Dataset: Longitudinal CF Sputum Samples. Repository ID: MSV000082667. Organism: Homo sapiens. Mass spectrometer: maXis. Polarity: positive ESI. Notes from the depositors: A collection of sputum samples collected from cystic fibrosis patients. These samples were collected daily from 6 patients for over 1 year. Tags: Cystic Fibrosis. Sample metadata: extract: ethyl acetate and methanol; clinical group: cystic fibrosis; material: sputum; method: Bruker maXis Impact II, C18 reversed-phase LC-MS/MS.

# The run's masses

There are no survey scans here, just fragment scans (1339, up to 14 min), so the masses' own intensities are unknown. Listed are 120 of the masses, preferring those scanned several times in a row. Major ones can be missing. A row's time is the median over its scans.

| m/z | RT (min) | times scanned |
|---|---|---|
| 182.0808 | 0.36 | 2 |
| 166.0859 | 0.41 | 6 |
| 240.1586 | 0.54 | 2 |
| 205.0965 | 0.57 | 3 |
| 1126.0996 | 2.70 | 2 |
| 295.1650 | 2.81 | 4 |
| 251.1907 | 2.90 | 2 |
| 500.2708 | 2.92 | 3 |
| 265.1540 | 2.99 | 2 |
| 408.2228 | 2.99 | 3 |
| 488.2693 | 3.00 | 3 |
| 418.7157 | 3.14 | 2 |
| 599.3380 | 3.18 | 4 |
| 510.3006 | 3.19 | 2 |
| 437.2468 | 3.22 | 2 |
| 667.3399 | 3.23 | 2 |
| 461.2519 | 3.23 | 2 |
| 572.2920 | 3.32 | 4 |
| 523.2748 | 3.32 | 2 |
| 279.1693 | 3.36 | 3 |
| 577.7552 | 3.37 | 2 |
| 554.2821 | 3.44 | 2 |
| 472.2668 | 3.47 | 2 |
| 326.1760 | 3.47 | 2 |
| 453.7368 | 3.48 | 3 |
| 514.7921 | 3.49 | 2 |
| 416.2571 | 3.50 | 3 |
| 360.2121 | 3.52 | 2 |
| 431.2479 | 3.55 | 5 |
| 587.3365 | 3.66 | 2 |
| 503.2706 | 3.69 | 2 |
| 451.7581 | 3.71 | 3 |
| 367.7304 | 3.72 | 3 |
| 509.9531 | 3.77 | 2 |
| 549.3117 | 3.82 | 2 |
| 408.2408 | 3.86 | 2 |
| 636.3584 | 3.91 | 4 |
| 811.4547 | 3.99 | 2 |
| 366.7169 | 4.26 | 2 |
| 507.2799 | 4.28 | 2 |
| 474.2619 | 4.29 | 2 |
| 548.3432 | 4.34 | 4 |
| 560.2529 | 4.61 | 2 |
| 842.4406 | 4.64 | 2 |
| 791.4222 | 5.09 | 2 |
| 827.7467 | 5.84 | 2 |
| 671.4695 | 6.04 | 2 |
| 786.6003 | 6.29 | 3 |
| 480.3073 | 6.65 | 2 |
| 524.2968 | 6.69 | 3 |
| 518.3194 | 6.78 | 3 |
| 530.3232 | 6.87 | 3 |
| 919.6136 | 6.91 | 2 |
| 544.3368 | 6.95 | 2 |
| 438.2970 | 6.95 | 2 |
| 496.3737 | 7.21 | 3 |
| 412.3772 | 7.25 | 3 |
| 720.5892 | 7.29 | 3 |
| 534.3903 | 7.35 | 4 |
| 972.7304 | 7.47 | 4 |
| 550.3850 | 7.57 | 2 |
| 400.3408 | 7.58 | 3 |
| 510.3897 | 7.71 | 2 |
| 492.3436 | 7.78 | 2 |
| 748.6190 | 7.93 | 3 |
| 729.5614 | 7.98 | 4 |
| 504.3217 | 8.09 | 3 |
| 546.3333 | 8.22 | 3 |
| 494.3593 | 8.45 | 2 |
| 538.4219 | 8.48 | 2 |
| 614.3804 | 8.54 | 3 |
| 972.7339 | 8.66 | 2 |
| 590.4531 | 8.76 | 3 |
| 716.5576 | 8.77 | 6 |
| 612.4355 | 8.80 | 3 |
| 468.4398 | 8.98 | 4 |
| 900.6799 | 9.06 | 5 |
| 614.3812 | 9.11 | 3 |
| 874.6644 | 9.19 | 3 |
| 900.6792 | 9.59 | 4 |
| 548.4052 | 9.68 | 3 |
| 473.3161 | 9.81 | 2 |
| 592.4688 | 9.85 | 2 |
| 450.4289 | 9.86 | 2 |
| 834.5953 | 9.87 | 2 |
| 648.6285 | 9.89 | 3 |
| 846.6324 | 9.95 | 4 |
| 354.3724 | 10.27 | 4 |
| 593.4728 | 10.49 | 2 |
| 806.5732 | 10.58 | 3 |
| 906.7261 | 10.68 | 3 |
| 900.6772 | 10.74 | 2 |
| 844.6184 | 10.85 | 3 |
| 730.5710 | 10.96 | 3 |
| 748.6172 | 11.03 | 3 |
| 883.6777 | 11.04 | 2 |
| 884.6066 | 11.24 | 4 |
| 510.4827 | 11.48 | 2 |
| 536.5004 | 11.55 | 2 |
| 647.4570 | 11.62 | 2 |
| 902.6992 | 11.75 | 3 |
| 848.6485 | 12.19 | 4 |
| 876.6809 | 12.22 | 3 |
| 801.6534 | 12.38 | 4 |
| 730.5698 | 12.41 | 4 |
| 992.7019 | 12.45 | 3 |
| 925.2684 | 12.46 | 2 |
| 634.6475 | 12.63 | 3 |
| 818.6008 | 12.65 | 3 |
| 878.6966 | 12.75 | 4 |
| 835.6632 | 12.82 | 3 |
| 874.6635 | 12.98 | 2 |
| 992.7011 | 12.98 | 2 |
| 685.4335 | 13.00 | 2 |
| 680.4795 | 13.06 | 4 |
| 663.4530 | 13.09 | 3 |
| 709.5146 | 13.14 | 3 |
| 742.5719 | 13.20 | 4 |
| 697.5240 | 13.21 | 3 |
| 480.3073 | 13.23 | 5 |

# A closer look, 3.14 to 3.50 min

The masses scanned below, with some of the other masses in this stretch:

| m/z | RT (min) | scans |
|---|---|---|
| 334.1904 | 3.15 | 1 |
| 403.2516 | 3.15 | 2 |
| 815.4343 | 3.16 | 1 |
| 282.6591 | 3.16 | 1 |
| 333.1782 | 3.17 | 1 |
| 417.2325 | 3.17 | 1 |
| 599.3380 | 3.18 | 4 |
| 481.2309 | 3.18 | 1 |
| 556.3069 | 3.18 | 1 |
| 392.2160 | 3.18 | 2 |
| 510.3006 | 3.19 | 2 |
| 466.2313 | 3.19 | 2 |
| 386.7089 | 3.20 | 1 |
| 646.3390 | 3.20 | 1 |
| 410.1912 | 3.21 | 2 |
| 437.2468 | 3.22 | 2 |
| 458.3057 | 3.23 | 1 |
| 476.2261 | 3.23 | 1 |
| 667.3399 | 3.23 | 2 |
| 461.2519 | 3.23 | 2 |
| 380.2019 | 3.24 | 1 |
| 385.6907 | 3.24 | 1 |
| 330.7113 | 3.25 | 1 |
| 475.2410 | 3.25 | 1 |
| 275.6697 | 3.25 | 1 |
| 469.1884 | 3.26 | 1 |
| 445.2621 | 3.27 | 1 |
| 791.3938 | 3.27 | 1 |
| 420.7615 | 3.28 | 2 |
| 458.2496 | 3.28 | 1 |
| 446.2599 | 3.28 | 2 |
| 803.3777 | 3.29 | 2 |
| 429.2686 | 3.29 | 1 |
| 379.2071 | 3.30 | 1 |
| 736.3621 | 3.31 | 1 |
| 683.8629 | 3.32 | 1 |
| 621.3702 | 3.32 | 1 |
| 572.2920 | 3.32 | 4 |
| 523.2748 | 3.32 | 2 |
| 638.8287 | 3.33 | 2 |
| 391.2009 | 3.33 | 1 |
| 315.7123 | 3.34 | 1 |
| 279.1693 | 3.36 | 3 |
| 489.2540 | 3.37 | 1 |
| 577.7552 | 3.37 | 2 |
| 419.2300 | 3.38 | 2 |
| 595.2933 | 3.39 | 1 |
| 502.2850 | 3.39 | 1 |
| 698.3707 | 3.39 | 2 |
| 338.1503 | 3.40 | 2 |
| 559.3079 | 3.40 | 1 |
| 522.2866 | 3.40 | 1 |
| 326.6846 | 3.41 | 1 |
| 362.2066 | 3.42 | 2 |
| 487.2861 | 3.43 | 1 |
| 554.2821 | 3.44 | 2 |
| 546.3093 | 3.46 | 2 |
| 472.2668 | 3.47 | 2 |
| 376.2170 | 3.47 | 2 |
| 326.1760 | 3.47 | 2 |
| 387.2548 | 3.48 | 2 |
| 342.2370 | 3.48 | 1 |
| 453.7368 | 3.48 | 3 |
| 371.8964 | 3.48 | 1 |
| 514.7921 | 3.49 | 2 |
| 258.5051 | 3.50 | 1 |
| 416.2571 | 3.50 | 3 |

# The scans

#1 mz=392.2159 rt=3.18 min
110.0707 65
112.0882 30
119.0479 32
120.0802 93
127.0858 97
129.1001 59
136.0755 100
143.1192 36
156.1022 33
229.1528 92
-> Ion C20H30N3O5+, likely [M+H]+ of C20H29N3O5; structure open. A better scan would help confirm this. (p = 0.76).
Ranked candidates for C20H29N3O5 [M+H]+: Tyr-Pro-Ile, CCC(C)C(NC(=O)C1CCCN1C(=O)C(N)Cc1ccc(O)cc1)C(=O)O: 0.15 | Tyr-Pro-Leu, CC(C)CC(NC(=O)C1CCCN1C(=O)C(N)Cc1ccc(O)cc1)C(=O)O: 0.08 | something else: 0.77
Peak assignments: 156.1022: C8H14NO2+ | 136.0755: C8H10NO+ | 127.0858: C6H11N2O+ | 120.0802: C8H10N+ | 119.0479: C6H5N3+• | 110.0707: C5H8N3+

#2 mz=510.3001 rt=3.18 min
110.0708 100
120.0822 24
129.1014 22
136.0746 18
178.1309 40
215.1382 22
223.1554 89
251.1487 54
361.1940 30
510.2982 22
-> Ion C23H40N7O6+, likely [M+H]+ of C23H39N7O6; structure open. (p = 0.86).
Peak assignments: 510.2982: C23H40N7O6+ precursor | 361.1940: C14H27N5O6+• | 223.1554: C11H19N4O+ | 215.1382: C10H19N2O3+ | 136.0746: C8H10NO+ | 129.1014: C6H13N2O+ | 110.0708: C5H8N3+

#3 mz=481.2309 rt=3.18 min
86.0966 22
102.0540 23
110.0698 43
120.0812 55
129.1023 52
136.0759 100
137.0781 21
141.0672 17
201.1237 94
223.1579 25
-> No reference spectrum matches. No confident formula. Low-mass fragments fit 136.0759 C8H10NO+, 129.1023 C6H13N2O+, 86.0966 C5H12N+. Commonly read as 136.0759 (tyrosine immonium), 86.0966 (leucine or isoleucine immonium), though other structures fit.

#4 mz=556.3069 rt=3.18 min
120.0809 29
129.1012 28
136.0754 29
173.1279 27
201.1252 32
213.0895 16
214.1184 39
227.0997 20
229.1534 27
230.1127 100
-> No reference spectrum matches. No confident formula. Low-mass fragments fit 136.0754 C8H10NO+, 120.0809 C8H10N+. Commonly read as 136.0754 (tyrosine immonium), 120.0809 (phenylalanine immonium), though other structures fit.

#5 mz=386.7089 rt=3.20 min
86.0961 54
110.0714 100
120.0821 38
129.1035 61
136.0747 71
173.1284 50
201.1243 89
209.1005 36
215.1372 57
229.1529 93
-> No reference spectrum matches. No confident formula. Low-mass fragments fit 173.1284 C8H17N2O2+, 86.0961 C5H12N+. Commonly read as 86.0961 (leucine or isoleucine immonium), though other structures fit.

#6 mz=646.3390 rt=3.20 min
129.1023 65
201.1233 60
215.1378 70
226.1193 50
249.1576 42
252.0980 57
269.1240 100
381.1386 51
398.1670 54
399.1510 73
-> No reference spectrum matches. No confident formula. Low-mass fragments fit 129.1023 C6H13N2O+.

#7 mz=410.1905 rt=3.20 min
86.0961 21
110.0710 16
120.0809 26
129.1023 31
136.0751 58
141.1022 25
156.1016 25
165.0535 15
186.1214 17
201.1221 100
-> [M+H]+ of C19H27N3O7; a weak lead is Leu-Asp-Tyr, CC(C)CC(N)C(=O)NC(CC(=O)O)C(=O)NC(Cc1ccc(O)cc1)C(=O)O or something close to it. (p = 0.51). Class: Polypeptides.
Peak assignments: 201.1221: C9H17N2O3+ | 165.0535: C9H9O3+ | 156.1016: C8H14NO2+ | 141.1022: C7H13N2O+ | 136.0751: C8H10NO+ | 129.1023: C6H13N2O+ | 120.0809: C8H10N+ | 110.0710: C5H8N3+ | 86.0961: C5H12N+

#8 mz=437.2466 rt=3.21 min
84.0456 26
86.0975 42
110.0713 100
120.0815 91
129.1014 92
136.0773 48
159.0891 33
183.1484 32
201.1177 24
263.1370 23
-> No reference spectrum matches. No confident formula. Low-mass fragments fit 110.0713 C5H8N3+. Commonly read as 110.0713 (histidine immonium), though other structures fit.

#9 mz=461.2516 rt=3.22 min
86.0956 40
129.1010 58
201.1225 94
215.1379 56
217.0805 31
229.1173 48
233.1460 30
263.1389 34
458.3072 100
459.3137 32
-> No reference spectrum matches. No confident formula. Low-mass fragments fit 86.0956 C5H12N+. Commonly read as 86.0956 (leucine or isoleucine immonium), though other structures fit.

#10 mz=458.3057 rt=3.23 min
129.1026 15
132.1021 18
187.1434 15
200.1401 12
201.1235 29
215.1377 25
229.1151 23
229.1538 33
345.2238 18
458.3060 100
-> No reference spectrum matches. No confident formula. Low-mass fragments fit 132.1021 C6H14NO2+, 129.1026 C6H13N2O+.

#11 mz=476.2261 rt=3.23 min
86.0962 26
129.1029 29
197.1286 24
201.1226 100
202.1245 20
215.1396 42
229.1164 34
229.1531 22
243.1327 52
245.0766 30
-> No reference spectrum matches. No confident formula. Low-mass fragments fit 86.0962 C5H12N+. Commonly read as 86.0962 (leucine or isoleucine immonium), though other structures fit.

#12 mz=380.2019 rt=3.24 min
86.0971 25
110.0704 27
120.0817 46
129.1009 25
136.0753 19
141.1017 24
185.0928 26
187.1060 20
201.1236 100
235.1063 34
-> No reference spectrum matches. No confident formula. Low-mass fragments fit 141.1017 C7H13N2O+, 136.0753 C8H10NO+, 110.0704 C5H8N3+. Commonly read as 136.0753 (tyrosine immonium), 110.0704 (histidine immonium), though other structures fit.

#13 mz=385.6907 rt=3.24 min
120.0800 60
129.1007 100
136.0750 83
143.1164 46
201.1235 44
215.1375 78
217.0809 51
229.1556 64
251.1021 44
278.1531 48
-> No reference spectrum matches. No confident formula. Low-mass fragments fit 120.0800 C8H10N+. Commonly read as 120.0800 (phenylalanine immonium), though other structures fit.

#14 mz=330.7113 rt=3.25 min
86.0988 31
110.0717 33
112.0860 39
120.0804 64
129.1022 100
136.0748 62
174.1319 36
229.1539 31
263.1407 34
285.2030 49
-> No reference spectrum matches. No confident formula. Low-mass fragments fit 129.1022 C6H13N2O+, 120.0804 C8H10N+, 112.0860 C5H10N3+. Commonly read as 120.0804 (phenylalanine immonium), though other structures fit.

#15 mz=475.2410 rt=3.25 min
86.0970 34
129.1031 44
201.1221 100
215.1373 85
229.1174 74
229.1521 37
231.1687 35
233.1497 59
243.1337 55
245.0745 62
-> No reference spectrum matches. No confident formula.

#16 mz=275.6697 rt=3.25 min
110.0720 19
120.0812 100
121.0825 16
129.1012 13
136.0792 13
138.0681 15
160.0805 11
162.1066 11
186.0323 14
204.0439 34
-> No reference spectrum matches. No confident formula.

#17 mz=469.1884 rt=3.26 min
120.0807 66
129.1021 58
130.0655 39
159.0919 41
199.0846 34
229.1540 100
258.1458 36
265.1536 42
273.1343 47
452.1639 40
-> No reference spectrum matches. No confident formula. Low-mass fragments fit 159.0919 C10H11N2+, 130.0655 C9H8N+, 129.1021 C6H13N2O+, 120.0807 C8H10N+. Commonly read as 159.0919 (tryptophan immonium), 130.0655 (indole methylene), 120.0807 (phenylalanine immonium), though other structures fit.

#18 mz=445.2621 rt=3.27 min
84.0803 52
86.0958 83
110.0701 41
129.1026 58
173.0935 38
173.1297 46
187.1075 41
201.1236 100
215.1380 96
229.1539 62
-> Ion C20H37N4O7+, likely [M+H]+ of C20H36N4O7; structure open. (p = 0.78).
Peak assignments: 229.1539: C11H21N2O3+ | 215.1380: C10H19N2O3+ | 201.1236: C9H17N2O3+ | 187.1075: C8H15N2O3+ | 173.0935: C10H11N3+• | 129.1026: C6H13N2O+ | 110.0701: C5H8N3+ | 86.0958: C5H12N+ | 84.0803: C5H10N+

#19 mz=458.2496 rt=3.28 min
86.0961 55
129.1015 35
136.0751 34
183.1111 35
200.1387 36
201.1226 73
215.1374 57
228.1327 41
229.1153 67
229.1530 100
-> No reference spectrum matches. No confident formula. Low-mass fragments fit 86.0961 C5H12N+. Commonly read as 86.0961 (leucine or isoleucine immonium), though other structures fit.

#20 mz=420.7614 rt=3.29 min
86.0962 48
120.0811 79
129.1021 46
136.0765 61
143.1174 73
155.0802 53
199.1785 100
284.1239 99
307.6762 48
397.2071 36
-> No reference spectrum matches. No confident formula. Low-mass fragments fit 143.1174 C7H15N2O+, 129.1021 C6H13N2O+, 120.0811 C8H10N+, 86.0962 C5H12N+. Commonly read as 120.0811 (phenylalanine immonium), 86.0962 (leucine or isoleucine immonium), though other structures fit.

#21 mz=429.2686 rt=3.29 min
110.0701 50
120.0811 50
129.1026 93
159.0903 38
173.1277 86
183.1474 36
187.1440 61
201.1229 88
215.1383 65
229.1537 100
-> Tentative composition C20H37N4O6+. A better scan would help confirm this. (p = 0.84).
Peak assignments: 229.1537: C11H21N2O3+ | 215.1383: C10H19N2O3+ | 201.1229: C9H17N2O3+ | 187.1440: C9H19N2O2+ | 173.1277: C8H17N2O2+ | 129.1026: C6H13N2O+ | 120.0811: C8H10N+ | 110.0701: C5H8N3+

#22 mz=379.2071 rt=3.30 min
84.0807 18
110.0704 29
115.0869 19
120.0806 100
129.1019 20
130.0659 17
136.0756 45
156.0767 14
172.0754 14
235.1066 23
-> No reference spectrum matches. No confident formula. Low-mass fragments fit 136.0756 C8H10NO+, 129.1019 C6H13N2O+, 120.0806 C8H10N+, 115.0869 C5H11N2O+, 110.0704 C5H8N3+, 84.0807 C5H10N+. Commonly read as 136.0756 (tyrosine immonium), 120.0806 (phenylalanine immonium), 110.0704 (histidine immonium), though other structures fit.

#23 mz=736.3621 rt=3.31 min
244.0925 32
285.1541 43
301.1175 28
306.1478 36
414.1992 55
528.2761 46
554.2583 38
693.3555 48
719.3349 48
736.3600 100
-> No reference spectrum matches. No confident formula. Precursor loses NH3 to 719.3349, HNCO to 693.3555.

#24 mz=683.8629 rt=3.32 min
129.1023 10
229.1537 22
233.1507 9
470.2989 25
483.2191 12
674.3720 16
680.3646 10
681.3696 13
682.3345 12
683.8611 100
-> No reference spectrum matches. No confident formula. Low-mass fragments fit 129.1023 C6H13N2O+.

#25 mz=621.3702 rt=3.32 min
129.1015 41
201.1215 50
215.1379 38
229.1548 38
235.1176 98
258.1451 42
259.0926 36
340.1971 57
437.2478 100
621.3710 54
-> Ion C29H49N8O7+, likely [M+H]+ of C29H48N8O7; structure open. (p = 0.88). Class: Polypeptides.
Peak assignments: 621.3710: C29H49N8O7+ precursor | 437.2478: C20H33N6O5+ | 340.1971: C15H26N5O4+ | 229.1548: C11H21N2O3+ | 215.1379: C10H19N2O3+ | 129.1015: C6H13N2O+

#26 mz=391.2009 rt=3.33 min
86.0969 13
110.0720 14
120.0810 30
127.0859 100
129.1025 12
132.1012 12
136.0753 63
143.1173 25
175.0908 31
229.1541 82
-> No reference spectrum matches. No confident formula. Low-mass fragments fit 143.1173 C7H15N2O+, 136.0753 C8H10NO+, 129.1025 C6H13N2O+, 120.0810 C8H10N+, 86.0969 C5H12N+. Commonly read as 136.0753 (tyrosine immonium), 120.0810 (phenylalanine immonium), though other structures fit.

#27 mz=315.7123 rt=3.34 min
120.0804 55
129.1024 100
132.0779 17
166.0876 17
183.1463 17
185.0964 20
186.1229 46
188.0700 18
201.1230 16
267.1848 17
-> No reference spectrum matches. No confident formula.

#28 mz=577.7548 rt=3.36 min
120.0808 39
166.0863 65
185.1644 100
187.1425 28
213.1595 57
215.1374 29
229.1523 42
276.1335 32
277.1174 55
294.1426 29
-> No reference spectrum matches. No confident formula. Low-mass fragments fit 166.0863 C9H12NO2+, 120.0808 C8H10N+. Commonly read as 120.0808 (phenylalanine immonium), though other structures fit.

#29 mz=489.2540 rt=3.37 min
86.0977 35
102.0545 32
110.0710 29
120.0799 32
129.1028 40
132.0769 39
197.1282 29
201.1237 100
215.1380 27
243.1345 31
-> Tentative composition C21H37N4O9+. (p = 0.54).
Peak assignments: 215.1380: C10H19N2O3+ | 201.1237: C9H17N2O3+ | 197.1282: C10H17N2O2+ | 132.0769: C4H10N3O2+ | 129.1028: C6H13N2O+ | 120.0799: C8H10N+ | 110.0710: C5H8N3+ | 102.0545: C4H8NO2+

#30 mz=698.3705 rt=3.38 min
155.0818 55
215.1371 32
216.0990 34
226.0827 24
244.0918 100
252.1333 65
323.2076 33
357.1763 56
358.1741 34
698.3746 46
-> Tentative composition C31H52N7O11+. A better scan would help confirm this. (p = 0.74).
Peak assignments: 698.3746: C31H52N7O11+ precursor | 357.1763: C15H25N4O6+ | 323.2076: C16H27N4O3+ | 252.1333: C12H18N3O3+ | 244.0918: C9H14N3O5+ | 216.0990: C9H10N7+ | 155.0818: C7H11N2O2+

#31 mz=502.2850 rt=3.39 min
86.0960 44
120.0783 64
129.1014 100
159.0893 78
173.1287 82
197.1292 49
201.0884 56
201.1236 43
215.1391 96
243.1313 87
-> Tentative composition C22H40N5O8+. A better scan would help confirm this. (p = 0.80).
Peak assignments: 243.1313: C9H17N5O3+• | 215.1391: C10H19N2O3+ | 201.1236: C9H17N2O3+ | 201.0884: C11H11N3O+• | 173.1287: C8H17N2O2+ | 129.1014: C6H13N2O+ | 86.0960: C5H12N+

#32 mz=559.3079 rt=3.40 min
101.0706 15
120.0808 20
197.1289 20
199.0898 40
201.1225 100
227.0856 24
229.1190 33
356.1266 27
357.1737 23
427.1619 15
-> Tentative composition C24H43N6O9+. A better scan would help confirm this. (p = 0.73).
Peak assignments: 229.1190: C11H13N6+ | 201.1225: C9H17N2O3+ | 197.1289: C10H17N2O2+ | 120.0808: C8H10N+ | 101.0706: C4H9N2O+

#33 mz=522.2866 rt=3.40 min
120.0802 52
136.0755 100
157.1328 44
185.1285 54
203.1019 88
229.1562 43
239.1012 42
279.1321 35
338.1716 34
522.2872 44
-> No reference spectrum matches. No confident formula. Low-mass fragments fit 136.0755 C8H10NO+, 120.0802 C8H10N+. Commonly read as 136.0755 (tyrosine immonium), 120.0802 (phenylalanine immonium), though other structures fit.

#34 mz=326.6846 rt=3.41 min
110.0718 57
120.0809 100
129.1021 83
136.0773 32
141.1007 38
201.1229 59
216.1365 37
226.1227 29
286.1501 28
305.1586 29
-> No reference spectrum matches. No confident formula. Low-mass fragments fit 120.0809 C8H10N+. Commonly read as 120.0809 (phenylalanine immonium), though other structures fit.

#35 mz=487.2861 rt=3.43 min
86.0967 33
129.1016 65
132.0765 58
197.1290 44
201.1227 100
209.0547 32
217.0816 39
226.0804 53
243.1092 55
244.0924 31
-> Tentative composition C21H39N6O7+. (p = 0.69).
Peak assignments: 244.0924: C9H14N3O5+ | 243.1092: C9H15N4O4+ | 226.0804: C7H10N6O3+• | 217.0816: C8H13N2O5+ | 209.0547: C9H9N2O4+ | 201.1227: C9H17N2O3+ | 197.1290: C10H17N2O2+ | 132.0765: C4H10N3O2+ | 129.1016: C6H13N2O+ | 86.0967: C5H12N+

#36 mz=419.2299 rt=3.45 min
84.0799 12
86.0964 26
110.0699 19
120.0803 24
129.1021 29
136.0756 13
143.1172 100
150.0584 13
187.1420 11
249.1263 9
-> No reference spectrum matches. No confident formula. Low-mass fragments fit 136.0756 C8H10NO+, 129.1021 C6H13N2O+, 120.0803 C8H10N+, 86.0964 C5H12N+, 84.0799 C5H10N+. Commonly read as 120.0803 (phenylalanine immonium), 86.0964 (leucine or isoleucine immonium), though other structures fit.

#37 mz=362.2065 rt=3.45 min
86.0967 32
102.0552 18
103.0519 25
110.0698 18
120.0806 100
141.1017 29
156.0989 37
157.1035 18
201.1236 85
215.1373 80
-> The ion is C19H28N3O4+. A better scan would help confirm this. (p = 0.95).
Peak assignments: 201.1236: C9H17N2O3+ | 141.1017: C7H13N2O+ | 120.0806: C8H10N+ | 102.0552: C4H8NO2+ | 86.0967: C5H12N+

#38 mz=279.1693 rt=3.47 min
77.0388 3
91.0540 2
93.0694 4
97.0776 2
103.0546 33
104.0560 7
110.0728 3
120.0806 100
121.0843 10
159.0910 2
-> [M+H]+ of C15H22N2O3; a weak lead is 2-[[(2S)-2-amino-3-phenylpropanoyl]amino]hexanoic acid, CCCCC(NC(=O)C(N)Cc1ccccc1)C(=O)O or something close to it. (p = 0.52). Class: Carboxylic acids and derivatives.
Peak assignments: 120.0806: C8H10N+ | 103.0546: C8H7+

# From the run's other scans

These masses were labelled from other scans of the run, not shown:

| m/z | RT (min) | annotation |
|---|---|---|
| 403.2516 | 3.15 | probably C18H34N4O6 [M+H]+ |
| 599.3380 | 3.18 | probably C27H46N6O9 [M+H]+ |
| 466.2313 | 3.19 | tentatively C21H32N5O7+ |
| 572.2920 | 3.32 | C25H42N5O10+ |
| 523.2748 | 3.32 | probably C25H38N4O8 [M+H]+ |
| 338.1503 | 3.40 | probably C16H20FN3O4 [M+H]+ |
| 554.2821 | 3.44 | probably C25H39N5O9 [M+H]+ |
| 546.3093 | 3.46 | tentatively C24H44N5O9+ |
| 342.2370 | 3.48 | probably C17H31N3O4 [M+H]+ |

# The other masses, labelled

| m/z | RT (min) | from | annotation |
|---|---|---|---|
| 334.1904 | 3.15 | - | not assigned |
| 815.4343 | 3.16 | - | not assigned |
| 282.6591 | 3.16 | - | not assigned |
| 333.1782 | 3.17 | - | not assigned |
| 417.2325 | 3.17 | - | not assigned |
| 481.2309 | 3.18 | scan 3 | not assigned |
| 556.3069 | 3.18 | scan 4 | not assigned |
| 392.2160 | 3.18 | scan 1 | probably C20H29N3O5 [M+H]+ |
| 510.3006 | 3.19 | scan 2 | probably C23H39N7O6 [M+H]+ |
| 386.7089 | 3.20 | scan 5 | not assigned |
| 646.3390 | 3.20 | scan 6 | not assigned |
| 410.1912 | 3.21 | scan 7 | tentatively Leu-Asp-Tyr or an isomer, C19H27N3O7 [M+H]+ |
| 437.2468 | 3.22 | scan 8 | not assigned |
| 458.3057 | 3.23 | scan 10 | not assigned |
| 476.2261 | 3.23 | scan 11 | not assigned |
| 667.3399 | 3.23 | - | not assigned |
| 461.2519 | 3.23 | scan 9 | not assigned |
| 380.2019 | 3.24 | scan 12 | not assigned |
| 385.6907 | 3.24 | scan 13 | not assigned |
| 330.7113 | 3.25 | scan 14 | not assigned |
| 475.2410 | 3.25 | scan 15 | not assigned |
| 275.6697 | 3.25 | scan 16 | not assigned |
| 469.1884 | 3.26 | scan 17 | not assigned |
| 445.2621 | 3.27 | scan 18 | probably C20H36N4O7 [M+H]+ |
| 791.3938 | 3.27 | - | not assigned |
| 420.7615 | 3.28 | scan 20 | not assigned |
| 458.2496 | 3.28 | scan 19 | not assigned |
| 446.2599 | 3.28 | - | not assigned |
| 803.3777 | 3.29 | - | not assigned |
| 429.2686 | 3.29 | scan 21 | tentatively C20H37N4O6+ |
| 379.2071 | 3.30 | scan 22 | not assigned |
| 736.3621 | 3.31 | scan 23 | not assigned |
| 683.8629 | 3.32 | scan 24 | not assigned |
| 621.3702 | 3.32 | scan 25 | probably C29H48N8O7 [M+H]+ |
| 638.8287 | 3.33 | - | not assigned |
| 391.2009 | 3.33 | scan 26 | not assigned |
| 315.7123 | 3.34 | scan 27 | not assigned |
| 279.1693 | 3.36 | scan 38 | tentatively 2-[[(2S)-2-amino-3-phenylpropanoyl]amino]hexanoic acid or an isomer, C15H22N2O3 [M+H]+ |
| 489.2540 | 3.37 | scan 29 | tentatively C21H37N4O9+ |
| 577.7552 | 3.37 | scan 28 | not assigned |
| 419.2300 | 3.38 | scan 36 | not assigned |
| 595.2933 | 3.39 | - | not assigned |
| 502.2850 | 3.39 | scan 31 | tentatively C22H40N5O8+ |
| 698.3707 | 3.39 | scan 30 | tentatively C31H52N7O11+ |
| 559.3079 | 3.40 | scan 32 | tentatively C24H43N6O9+ |
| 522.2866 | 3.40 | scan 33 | not assigned |
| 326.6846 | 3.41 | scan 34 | not assigned |
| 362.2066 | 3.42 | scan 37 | probably C19H28N3O4+ |
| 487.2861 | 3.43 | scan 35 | tentatively C21H39N6O7+ |
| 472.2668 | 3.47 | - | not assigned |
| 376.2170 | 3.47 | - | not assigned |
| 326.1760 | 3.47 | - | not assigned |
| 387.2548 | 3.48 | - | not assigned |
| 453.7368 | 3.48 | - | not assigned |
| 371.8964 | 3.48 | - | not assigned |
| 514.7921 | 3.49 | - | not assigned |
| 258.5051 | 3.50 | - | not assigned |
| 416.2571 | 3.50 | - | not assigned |